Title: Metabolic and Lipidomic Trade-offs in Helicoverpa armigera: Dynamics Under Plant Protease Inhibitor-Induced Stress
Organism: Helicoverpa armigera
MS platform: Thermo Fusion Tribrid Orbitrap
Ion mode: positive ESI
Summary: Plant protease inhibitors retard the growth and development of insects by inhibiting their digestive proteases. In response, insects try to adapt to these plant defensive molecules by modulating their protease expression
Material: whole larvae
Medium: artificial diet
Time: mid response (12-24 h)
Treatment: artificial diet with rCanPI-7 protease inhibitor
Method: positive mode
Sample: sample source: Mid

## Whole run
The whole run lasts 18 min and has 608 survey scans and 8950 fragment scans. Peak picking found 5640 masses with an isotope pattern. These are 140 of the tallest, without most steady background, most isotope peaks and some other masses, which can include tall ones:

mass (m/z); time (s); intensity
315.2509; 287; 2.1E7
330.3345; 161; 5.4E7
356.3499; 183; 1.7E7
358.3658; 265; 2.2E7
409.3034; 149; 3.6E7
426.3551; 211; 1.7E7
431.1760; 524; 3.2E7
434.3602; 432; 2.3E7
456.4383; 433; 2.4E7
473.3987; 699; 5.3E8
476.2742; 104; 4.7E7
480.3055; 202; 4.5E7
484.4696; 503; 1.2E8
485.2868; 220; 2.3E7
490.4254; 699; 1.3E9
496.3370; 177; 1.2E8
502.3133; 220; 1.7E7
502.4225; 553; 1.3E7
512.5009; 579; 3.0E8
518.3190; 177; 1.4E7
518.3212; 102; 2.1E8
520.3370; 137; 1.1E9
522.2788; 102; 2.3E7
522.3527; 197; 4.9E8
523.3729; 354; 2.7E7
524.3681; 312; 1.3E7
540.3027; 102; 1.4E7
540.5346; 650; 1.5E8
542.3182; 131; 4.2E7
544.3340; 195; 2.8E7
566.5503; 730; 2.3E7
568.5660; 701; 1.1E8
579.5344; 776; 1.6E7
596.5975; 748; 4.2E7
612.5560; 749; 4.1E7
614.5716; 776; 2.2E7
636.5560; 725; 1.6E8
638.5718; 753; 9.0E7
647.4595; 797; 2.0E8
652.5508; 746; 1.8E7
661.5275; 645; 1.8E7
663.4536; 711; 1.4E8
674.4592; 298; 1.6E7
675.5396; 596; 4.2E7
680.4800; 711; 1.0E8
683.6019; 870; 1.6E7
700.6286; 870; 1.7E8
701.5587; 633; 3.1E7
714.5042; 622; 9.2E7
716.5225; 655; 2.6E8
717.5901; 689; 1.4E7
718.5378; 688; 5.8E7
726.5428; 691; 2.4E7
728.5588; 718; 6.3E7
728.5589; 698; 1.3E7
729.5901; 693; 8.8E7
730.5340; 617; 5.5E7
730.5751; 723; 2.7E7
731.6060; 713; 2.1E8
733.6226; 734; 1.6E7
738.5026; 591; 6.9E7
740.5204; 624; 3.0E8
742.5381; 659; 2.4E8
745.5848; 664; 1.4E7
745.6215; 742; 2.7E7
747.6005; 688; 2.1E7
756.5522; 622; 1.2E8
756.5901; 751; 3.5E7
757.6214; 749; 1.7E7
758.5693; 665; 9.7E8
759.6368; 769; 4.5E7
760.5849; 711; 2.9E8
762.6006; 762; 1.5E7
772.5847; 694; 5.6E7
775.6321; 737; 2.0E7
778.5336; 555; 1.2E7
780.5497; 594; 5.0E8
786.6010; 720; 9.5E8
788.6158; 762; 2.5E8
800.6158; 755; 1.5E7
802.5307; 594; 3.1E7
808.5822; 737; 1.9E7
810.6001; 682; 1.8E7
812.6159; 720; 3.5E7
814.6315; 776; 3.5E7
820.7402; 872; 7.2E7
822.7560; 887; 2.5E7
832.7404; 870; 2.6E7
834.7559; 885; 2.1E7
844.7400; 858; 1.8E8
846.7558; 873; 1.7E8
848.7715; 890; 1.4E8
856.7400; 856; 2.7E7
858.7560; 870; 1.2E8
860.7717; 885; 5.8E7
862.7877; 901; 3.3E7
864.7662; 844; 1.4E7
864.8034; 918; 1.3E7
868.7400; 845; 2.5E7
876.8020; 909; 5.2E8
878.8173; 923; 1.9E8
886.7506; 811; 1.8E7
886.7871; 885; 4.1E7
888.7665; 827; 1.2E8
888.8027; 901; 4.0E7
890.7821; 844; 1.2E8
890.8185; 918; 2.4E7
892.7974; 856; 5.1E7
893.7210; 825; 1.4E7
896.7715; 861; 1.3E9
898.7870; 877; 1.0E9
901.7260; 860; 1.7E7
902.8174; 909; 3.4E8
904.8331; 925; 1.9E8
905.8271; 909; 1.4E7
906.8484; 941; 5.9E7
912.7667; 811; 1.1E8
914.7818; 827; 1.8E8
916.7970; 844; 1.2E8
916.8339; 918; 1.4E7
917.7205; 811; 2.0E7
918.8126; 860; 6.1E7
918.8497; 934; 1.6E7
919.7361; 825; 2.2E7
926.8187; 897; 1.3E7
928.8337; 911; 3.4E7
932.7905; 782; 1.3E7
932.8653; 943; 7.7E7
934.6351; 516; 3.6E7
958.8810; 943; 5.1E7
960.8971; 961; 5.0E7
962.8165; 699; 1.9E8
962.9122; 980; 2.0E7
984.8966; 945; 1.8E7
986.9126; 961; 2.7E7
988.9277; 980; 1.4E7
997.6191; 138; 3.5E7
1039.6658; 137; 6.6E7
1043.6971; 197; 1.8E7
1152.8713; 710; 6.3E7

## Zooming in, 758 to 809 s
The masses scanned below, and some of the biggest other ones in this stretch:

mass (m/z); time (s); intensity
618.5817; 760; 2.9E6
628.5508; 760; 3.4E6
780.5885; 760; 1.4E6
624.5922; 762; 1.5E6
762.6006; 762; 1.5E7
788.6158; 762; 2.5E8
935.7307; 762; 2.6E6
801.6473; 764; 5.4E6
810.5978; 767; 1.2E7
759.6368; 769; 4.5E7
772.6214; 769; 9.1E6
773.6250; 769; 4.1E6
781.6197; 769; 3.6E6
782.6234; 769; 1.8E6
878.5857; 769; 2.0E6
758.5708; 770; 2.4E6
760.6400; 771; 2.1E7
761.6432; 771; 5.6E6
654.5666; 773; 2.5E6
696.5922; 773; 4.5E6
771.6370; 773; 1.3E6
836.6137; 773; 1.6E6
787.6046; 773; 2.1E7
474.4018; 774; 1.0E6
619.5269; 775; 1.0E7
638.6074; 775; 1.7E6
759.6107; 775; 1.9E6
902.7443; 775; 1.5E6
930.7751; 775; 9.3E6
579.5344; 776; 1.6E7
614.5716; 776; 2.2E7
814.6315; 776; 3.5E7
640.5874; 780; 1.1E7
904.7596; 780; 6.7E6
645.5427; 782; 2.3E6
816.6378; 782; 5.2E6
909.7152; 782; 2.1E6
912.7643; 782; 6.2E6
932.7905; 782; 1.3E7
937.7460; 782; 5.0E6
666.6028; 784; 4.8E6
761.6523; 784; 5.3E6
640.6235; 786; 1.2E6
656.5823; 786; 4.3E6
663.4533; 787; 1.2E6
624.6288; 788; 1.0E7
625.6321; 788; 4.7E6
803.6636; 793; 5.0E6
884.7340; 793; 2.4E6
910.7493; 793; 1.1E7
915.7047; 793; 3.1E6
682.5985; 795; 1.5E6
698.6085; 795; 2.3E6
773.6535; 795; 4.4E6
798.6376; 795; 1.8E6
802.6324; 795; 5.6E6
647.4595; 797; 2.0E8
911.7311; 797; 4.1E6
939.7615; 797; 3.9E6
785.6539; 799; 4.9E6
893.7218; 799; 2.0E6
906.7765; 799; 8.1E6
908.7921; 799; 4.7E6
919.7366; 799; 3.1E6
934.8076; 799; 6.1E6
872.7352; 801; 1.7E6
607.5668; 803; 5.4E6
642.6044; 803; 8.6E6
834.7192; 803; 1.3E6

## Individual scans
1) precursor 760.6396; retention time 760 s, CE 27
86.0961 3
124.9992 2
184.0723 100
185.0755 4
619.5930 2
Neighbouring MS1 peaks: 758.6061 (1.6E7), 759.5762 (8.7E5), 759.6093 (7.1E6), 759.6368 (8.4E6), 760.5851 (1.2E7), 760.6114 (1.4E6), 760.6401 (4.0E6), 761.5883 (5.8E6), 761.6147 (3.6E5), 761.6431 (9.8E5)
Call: Lipid SM 38:1;O2 (C43H87N2O6P, [M+H]+); chains and positions are not fixed. What was isolated is the M+1 isotope of that ion. Confidence 0.93. The spectrum may be mixed.

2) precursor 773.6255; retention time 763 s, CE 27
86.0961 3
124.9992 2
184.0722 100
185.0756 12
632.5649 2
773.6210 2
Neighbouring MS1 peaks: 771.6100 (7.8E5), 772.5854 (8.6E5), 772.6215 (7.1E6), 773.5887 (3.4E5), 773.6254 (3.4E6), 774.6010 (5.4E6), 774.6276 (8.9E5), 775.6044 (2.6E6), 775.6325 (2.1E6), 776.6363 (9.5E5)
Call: Likely the lipid SM 38:2;O3 (C43H85N2O7P, [M+H]+). Confidence 0.87.

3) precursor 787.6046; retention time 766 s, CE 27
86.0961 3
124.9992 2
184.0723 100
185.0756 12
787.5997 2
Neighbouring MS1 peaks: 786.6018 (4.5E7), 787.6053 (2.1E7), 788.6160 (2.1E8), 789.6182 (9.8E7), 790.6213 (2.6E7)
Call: Ion formula C44H85NO8P+; adduct and structure open. Confidence 0.95. Class: Glycerophospholipids. What was isolated is the M+1 isotope of that ion.

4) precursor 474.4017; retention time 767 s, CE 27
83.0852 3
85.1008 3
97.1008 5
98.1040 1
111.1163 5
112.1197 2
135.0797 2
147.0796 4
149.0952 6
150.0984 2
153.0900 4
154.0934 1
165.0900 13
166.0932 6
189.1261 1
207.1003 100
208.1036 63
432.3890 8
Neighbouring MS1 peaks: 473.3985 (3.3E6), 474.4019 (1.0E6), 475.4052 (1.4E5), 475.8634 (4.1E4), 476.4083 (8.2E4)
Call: Tentatively alpha-TOCHOPHERYL ACETATE, CC(=O)Oc1c(C)c(C)c2c(c1C)CCC(C)(CCCC(C)CCCC(C)CCCC(C)C)O2 or a related isomer (C31H52O3, [M+H]+). Confidence 0.66. Class: Prenol lipids. What was isolated is the M+1 isotope of that ion.

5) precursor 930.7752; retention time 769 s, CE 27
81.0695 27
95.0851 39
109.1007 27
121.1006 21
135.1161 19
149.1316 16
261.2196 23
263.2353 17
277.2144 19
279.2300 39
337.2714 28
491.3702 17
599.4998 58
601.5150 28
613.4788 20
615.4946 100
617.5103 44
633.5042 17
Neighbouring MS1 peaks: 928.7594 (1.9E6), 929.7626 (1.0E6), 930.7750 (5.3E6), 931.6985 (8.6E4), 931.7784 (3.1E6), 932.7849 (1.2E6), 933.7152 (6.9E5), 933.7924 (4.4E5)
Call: Tentative composition C57H102NO8+.

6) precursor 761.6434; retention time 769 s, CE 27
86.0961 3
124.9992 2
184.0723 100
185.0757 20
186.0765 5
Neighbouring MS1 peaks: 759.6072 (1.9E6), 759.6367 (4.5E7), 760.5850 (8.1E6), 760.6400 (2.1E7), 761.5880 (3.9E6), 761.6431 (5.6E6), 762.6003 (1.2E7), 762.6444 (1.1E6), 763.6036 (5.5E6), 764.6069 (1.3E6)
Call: Likely the lipid SM 38:1;O2 (C43H87N2O6P, [M+H]+). What was isolated is the M+2 isotope of that ion. Confidence 0.87.

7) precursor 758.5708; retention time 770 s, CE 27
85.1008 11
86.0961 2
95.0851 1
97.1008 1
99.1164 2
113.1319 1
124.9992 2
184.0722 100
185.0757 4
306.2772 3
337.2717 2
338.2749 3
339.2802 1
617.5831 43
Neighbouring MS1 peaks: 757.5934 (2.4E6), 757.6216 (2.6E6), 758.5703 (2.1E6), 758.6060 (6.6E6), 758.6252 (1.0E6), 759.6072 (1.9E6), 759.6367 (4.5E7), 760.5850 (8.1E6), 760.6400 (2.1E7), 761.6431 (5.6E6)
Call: Assigned product ions: 617.5831 C41H77O3+, 184.0722 C5H15NO4P+. Likely formula C42H80NO8P ([M+H]+, ion C42H81NO8P+). Confidence 0.89. Class: Glycerophospholipids. The spectrum may be mixed.

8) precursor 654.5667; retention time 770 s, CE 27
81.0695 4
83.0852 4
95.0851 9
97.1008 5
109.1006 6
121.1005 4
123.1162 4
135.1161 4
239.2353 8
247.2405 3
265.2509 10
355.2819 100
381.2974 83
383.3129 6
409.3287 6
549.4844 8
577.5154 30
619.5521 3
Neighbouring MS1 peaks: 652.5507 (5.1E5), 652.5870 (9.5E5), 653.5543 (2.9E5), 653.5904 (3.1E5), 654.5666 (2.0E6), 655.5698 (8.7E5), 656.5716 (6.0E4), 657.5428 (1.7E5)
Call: Fragments: 577.5154 C37H69O4+, 381.2974 C23H41O4+, 355.2819 C21H39O4+, 265.2509 C18H33O+. Likely formula C39H72O6 ([M+NH4]+, ion C39H76NO6+). Confidence 0.96. Class: Glycerolipids.

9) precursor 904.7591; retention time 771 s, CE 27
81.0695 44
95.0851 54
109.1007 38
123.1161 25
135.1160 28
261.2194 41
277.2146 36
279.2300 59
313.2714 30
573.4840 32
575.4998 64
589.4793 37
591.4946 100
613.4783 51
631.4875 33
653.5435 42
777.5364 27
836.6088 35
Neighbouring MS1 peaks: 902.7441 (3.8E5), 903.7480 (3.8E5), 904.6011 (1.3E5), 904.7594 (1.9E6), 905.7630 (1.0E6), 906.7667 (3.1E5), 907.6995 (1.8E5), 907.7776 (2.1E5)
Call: Peaks explained: 591.4946 C37H67O5+, 575.4998 C37H67O4+, 279.2300 C18H31O2+. Tentative composition C55H102NO8+.

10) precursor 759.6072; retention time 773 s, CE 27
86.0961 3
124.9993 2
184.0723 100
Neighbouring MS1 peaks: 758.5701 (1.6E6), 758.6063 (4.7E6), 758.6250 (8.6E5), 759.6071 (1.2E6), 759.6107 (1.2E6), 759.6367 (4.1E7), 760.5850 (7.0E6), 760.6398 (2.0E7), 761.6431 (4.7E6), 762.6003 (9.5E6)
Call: Likely the lipid PE O-38:2 (C43H84NO7P, [M+H]+). What was isolated is the M+1 isotope of that ion. Confidence 0.89. The spectrum may be mixed.

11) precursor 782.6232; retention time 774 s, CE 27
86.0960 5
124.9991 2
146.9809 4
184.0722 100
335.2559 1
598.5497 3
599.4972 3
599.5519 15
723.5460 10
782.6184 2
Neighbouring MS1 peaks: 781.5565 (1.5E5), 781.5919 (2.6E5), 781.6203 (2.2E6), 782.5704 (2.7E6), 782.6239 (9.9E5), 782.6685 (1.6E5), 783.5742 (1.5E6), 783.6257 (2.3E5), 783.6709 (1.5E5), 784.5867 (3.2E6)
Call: Tentative composition C43H87N2NaO6P+. Confidence 0.88. Class: Sphingolipids. What was isolated is the M+1 isotope of that ion. The spectrum may be mixed.

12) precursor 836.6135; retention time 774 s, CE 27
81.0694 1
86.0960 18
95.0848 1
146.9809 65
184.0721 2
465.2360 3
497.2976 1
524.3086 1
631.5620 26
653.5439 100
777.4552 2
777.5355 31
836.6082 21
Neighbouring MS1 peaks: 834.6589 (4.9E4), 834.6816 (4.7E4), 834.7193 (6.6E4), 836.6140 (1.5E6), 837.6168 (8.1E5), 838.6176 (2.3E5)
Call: Neutral losses: C3H9N to 777.5355. Likely the lipid PC 38:2 (C46H88NO8P, [M+Na]+). Another ion of the same compound would help confirm this. Confidence 0.87.

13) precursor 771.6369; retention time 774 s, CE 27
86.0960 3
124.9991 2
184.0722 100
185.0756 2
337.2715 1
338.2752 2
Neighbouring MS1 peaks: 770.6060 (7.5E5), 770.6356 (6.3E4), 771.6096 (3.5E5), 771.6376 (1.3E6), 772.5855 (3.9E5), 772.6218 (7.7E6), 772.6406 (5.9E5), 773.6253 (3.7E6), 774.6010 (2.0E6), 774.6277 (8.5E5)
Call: Lipid SM 39:2;O2 (C44H87N2O6P, [M+H]+); chains and positions are not fixed. Confidence 0.96.

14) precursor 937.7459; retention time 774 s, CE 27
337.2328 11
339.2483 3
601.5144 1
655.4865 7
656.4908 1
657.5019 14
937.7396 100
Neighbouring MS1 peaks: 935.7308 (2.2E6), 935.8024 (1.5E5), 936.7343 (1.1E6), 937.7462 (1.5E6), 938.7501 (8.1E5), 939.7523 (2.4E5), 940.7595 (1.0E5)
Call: Tentative composition C57H102NaO8+.

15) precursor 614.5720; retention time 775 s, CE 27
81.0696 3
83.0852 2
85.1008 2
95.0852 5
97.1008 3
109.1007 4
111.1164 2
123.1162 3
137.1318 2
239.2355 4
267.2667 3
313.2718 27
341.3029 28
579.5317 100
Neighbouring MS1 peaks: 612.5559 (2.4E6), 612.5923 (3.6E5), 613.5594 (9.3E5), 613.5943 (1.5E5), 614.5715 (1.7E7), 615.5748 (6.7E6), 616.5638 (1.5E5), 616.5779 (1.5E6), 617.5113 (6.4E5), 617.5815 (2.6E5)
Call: Neutral losses: H2O + NH3 to 579.5317. Fragment formulas: 579.5317 C37H71O4+, 341.3029 C21H41O3+, 313.2718 C19H37O3+, 239.2355 C16H31O+, 95.0852 C7H11+. Tentative composition C37H76NO5+.

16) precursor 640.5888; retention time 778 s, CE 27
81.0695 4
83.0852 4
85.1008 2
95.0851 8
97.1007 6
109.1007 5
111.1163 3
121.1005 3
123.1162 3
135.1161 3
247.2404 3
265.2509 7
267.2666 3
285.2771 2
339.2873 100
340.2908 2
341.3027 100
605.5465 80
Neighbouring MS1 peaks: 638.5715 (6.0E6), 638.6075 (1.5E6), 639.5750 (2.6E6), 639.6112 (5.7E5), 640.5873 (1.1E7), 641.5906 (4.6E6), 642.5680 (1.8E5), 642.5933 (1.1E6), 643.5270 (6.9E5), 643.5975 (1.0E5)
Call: Peaks explained: 605.5465 C39H73O4+, 341.3027 C21H41O3+, 339.2873 C21H39O3+, 95.0851 C7H11+. Likely formula C39H74O5 ([M+NH4]+, ion C39H78NO5+). Confidence 1.00. Class: Glycerolipids.

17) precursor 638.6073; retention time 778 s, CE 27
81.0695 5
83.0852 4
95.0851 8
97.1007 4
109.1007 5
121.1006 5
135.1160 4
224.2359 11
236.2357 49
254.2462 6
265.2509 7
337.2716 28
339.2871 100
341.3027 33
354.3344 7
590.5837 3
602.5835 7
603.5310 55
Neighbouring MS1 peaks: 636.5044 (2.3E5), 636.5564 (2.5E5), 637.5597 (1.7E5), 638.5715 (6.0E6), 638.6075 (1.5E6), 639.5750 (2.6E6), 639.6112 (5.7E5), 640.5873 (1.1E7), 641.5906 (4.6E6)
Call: Fragments: 339.2871 C21H39O3+, 236.2357 C16H30N+. Ion formula C40H80NO4+; adduct and structure open. Confidence 0.98.

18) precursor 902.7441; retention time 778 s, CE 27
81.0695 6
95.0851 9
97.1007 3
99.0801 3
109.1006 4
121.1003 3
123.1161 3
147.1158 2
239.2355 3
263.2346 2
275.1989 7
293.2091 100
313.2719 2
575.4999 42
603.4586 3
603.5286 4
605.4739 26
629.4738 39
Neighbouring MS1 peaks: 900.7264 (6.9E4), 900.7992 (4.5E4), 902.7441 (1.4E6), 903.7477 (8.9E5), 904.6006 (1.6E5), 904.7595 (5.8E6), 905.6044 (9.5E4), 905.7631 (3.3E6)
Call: Fragment formulas: 629.4738 C39H65O6+, 575.4999 C37H67O4+, 293.2091 C18H29O3+. Tentative composition C55H100NO8+.

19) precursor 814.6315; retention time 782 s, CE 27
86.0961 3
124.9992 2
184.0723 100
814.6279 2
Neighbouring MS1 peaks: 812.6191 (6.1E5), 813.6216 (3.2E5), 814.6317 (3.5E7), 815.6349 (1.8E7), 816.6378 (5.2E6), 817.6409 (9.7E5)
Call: Comes out with scan 12, and the two masses fit one molecule, C46H88NO8P, as [M+Na]+ there and [M+H]+ here. That would make the ion C46H89NO8P+.

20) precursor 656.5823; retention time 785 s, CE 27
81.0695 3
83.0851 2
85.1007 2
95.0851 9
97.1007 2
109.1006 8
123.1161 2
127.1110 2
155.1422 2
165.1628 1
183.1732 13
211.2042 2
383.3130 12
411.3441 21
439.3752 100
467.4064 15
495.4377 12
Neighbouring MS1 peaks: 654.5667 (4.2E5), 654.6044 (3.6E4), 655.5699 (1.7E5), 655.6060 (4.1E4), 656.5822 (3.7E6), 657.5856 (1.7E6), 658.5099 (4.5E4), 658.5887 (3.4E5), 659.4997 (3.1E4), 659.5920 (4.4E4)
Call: Likely formula C39H74O6 ([M+NH4]+, ion C39H78NO6+). Confidence 1.00. Class: Glycerolipids.

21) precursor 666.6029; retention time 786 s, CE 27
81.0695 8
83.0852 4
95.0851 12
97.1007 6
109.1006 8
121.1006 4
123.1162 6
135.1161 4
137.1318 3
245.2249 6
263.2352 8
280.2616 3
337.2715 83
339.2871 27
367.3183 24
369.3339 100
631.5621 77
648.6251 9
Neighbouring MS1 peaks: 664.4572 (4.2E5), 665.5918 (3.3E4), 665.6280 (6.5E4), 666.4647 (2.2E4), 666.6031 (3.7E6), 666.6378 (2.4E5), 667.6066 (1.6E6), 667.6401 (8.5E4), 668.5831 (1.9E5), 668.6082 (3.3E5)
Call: Assigned product ions: 631.5621 C41H75O4+, 369.3339 C23H45O3+, 337.2715 C21H37O3+. Likely formula C41H76O5 ([M+NH4]+, ion C41H80NO5+). Confidence 1.00. Class: Glycerolipids.

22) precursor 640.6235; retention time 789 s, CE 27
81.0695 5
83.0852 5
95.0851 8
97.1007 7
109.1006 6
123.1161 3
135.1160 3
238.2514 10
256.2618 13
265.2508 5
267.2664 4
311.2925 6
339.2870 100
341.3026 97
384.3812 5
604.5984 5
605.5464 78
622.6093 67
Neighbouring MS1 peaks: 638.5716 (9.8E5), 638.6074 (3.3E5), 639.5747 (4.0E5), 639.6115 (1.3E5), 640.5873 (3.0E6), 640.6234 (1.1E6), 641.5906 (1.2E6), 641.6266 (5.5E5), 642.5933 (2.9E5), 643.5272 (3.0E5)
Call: Ion formula C40H82NO4+; adduct and structure open. Confidence 0.97. Class: Glycerolipids.

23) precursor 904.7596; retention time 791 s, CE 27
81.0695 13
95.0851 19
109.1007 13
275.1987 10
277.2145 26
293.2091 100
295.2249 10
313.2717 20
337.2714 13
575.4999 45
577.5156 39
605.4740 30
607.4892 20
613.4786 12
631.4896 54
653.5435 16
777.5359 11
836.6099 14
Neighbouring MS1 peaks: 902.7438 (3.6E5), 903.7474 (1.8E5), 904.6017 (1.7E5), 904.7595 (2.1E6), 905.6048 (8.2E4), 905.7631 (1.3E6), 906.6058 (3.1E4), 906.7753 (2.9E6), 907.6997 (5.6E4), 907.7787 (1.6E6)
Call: Tentative composition C55H102NO8+.

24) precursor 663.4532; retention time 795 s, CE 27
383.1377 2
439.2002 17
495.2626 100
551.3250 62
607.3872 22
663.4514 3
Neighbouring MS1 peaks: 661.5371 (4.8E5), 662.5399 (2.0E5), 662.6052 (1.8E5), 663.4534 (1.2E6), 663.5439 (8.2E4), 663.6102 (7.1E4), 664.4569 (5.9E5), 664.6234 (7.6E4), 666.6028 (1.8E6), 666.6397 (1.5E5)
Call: Neutral losses: C4H8 to 607.3872. [M+H]+ of C42H63O4P, probably Tris(2,4-di-tert-butylphenyl)phosphate, CC(C)(C)c1ccc(OP(=O)(Oc2ccc(C(C)(C)C)cc2C(C)(C)C)Oc2ccc(C(C)(C)C)cc2C(C)(C)C)c(C(C)(C)C)c1. A better scan would help confirm this. Confidence 0.74.
Chance of each structure for C42H63O4P [M+H]+: 0.74 Tris(2,4-di-tert-butylphenyl)phosphate, CC(C)(C)c1ccc(OP(=O)(Oc2ccc(C(C)(C)C)cc2C(C)(C)C)Oc2ccc(C(C)(C)C)cc2C(C)(C)C)c(C(C)(C)C)c1; 0.04 tris(3,5-ditert-butylphenyl) phosphate, CC(C)(C)c1cc(OP(=O)(Oc2cc(C(C)(C)C)cc(C(C)(C)C)c2)Oc2cc(C(C)(C)C)cc(C(C)(C)C)c2)cc(C(C)(C)C)c1; 0.22 none of these

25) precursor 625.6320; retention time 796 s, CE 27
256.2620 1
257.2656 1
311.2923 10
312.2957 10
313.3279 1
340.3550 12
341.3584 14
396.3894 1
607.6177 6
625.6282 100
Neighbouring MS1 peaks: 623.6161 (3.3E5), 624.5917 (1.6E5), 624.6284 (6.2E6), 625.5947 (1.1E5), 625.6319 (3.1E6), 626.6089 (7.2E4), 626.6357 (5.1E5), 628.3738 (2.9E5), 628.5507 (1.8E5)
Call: Neutral losses: H2O to 607.6177. Ion formula C40H82NO3+; adduct and structure open. What was isolated is the M+1 isotope of that ion. Confidence 0.98.

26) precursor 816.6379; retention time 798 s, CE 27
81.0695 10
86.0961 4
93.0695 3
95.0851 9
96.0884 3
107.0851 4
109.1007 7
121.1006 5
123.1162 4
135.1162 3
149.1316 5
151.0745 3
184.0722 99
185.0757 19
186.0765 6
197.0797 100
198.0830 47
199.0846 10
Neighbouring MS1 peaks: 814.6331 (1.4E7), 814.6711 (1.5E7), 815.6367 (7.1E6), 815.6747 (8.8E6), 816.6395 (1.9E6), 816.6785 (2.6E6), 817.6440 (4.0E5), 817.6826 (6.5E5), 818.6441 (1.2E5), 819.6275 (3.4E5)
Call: Likely the lipid PC 38:2 (C46H88NO8P, [M+H]+). What was isolated is the M+2 isotope of that ion. Confidence 0.75. The spectrum may be mixed.

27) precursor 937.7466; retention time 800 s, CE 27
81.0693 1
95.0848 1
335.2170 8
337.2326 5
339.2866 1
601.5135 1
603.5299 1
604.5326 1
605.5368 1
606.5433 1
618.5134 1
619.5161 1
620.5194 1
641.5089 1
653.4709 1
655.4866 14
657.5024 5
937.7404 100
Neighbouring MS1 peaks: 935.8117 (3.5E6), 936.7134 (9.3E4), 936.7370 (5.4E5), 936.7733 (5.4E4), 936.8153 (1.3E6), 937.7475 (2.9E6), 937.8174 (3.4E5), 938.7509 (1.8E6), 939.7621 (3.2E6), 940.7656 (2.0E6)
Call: Peaks explained: 653.4709 C39H66NaO6+, 619.5161 C35H71O8+, 605.5368 C35H73O7+, 81.0693 C6H9+. Tentative composition C57H102NaO8+.

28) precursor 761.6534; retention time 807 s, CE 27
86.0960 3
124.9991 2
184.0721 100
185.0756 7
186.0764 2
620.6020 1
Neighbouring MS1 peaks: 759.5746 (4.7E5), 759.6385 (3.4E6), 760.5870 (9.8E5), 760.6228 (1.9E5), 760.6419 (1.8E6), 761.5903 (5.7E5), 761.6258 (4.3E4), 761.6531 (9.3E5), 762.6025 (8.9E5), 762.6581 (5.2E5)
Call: Likely formula C43H89N2O6P ([M+H]+, ion C43H90N2O6P+). A better scan would help confirm this. Confidence 0.82.

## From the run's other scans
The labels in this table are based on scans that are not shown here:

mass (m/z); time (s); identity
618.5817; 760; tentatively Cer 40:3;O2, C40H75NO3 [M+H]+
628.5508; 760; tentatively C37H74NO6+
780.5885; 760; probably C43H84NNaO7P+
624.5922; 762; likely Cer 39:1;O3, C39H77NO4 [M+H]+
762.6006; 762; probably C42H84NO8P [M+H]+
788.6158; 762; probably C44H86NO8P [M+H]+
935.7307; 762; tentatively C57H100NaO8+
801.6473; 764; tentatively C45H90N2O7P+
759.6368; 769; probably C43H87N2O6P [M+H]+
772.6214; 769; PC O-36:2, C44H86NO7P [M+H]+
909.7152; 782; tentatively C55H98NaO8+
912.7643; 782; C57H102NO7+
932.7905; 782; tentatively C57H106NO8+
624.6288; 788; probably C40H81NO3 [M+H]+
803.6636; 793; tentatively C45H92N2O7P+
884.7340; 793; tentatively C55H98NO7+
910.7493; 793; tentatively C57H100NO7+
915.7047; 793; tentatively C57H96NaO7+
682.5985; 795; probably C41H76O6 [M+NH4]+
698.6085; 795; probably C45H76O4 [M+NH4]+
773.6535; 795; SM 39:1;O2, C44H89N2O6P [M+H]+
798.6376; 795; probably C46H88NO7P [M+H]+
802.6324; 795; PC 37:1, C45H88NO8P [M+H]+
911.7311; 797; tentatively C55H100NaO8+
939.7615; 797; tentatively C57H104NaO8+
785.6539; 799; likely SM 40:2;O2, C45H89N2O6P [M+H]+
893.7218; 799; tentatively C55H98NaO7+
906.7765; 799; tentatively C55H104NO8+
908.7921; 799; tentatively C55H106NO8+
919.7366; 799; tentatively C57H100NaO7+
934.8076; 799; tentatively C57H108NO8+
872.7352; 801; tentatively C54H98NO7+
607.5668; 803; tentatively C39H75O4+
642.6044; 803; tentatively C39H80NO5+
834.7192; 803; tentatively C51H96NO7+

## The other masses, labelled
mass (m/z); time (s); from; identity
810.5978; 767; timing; probably [M+Na]+ of the molecule that gives 788.6158 (C44H86NO8P)
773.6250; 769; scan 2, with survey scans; probably an isotope peak of 772.6214, and not the ion that its scan alone suggests
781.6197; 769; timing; probably [M+Na]+ of the molecule that gives 759.6368 (C43H87N2O6P)
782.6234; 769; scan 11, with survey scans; probably an isotope peak of 781.6197
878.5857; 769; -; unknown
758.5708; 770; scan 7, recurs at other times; probably C42H80NO8P [M+H]+ (the spectrum may be mixed) (perhaps background, or a peak's tail)
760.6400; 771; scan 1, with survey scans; probably an isotope peak of 759.6368
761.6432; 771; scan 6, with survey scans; probably an isotope peak of 759.6368
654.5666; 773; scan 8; probably C39H72O6 [M+NH4]+
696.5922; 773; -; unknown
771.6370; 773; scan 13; SM 39:2;O2, C44H87N2O6P [M+H]+
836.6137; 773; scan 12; likely PC 38:2, C46H88NO8P [M+Na]+
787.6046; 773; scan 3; perhaps an isotope peak of C44H85NO8P+
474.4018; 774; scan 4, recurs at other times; perhaps an isotope peak of C31H53O3+ (perhaps background, or a peak's tail)
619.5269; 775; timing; probably [M+Na]+ of the molecule that gives 614.5716 (tentatively C37H72O5)
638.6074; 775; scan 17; C40H80NO4+
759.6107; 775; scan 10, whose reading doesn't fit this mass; unknown
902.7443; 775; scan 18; tentatively C55H100NO8+
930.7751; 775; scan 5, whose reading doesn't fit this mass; unknown
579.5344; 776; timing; probably [M+H-H2O]+ of the molecule that gives 614.5716 (tentatively C37H72O5)
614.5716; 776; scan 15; tentatively C37H76NO5+, which with 619.5269 and 579.5344 fits [M+NH4]+ of C37H72O5
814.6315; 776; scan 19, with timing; probably [M+H]+ of the molecule that gives 836.6137 (likely PC 38:2)
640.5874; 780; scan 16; probably C39H74O5 [M+NH4]+
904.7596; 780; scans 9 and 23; tentatively C55H102NO8+
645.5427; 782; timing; probably [M+Na]+ of the molecule that gives 640.5874 (C39H74O5)
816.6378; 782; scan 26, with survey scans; probably an isotope peak of 814.6315
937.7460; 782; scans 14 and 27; tentatively C57H102NaO8+
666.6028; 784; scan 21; probably C41H76O5 [M+NH4]+
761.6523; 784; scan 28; probably C43H89N2O6P [M+H]+
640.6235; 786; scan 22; C40H82NO4+
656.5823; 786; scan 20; probably C39H74O6 [M+NH4]+
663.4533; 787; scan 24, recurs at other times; likely Tris(2,4-di-tert-butylphenyl)phosphate, C42H63O4P [M+H]+, usually a lab contaminant (perhaps background, or a peak's tail)
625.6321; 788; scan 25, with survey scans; probably an isotope peak of 624.6288
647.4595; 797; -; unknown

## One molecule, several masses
- At 762 s, 2 masses probably come from one molecule, C44H86NO8P: 788.6158 [M+H]+ and 810.5978 [M+Na]+.
- At 769 s, 2 masses probably come from one molecule, C43H87N2O6P: 759.6368 [M+H]+ and 781.6197 [M+Na]+.
- At 773 s, 2 masses probably come from one molecule, likely PC 38:2 (C46H88NO8P): 836.6137 [M+Na]+ and 814.6315 [M+H]+.
- At 776 s, 3 masses probably come from one molecule, C37H72O5: 614.5716 [M+NH4]+, 619.5269 [M+Na]+ and 579.5344 [M+H-H2O]+.
- At 780 s, 2 masses probably come from one molecule, C39H74O5: 640.5874 [M+NH4]+ and 645.5427 [M+Na]+.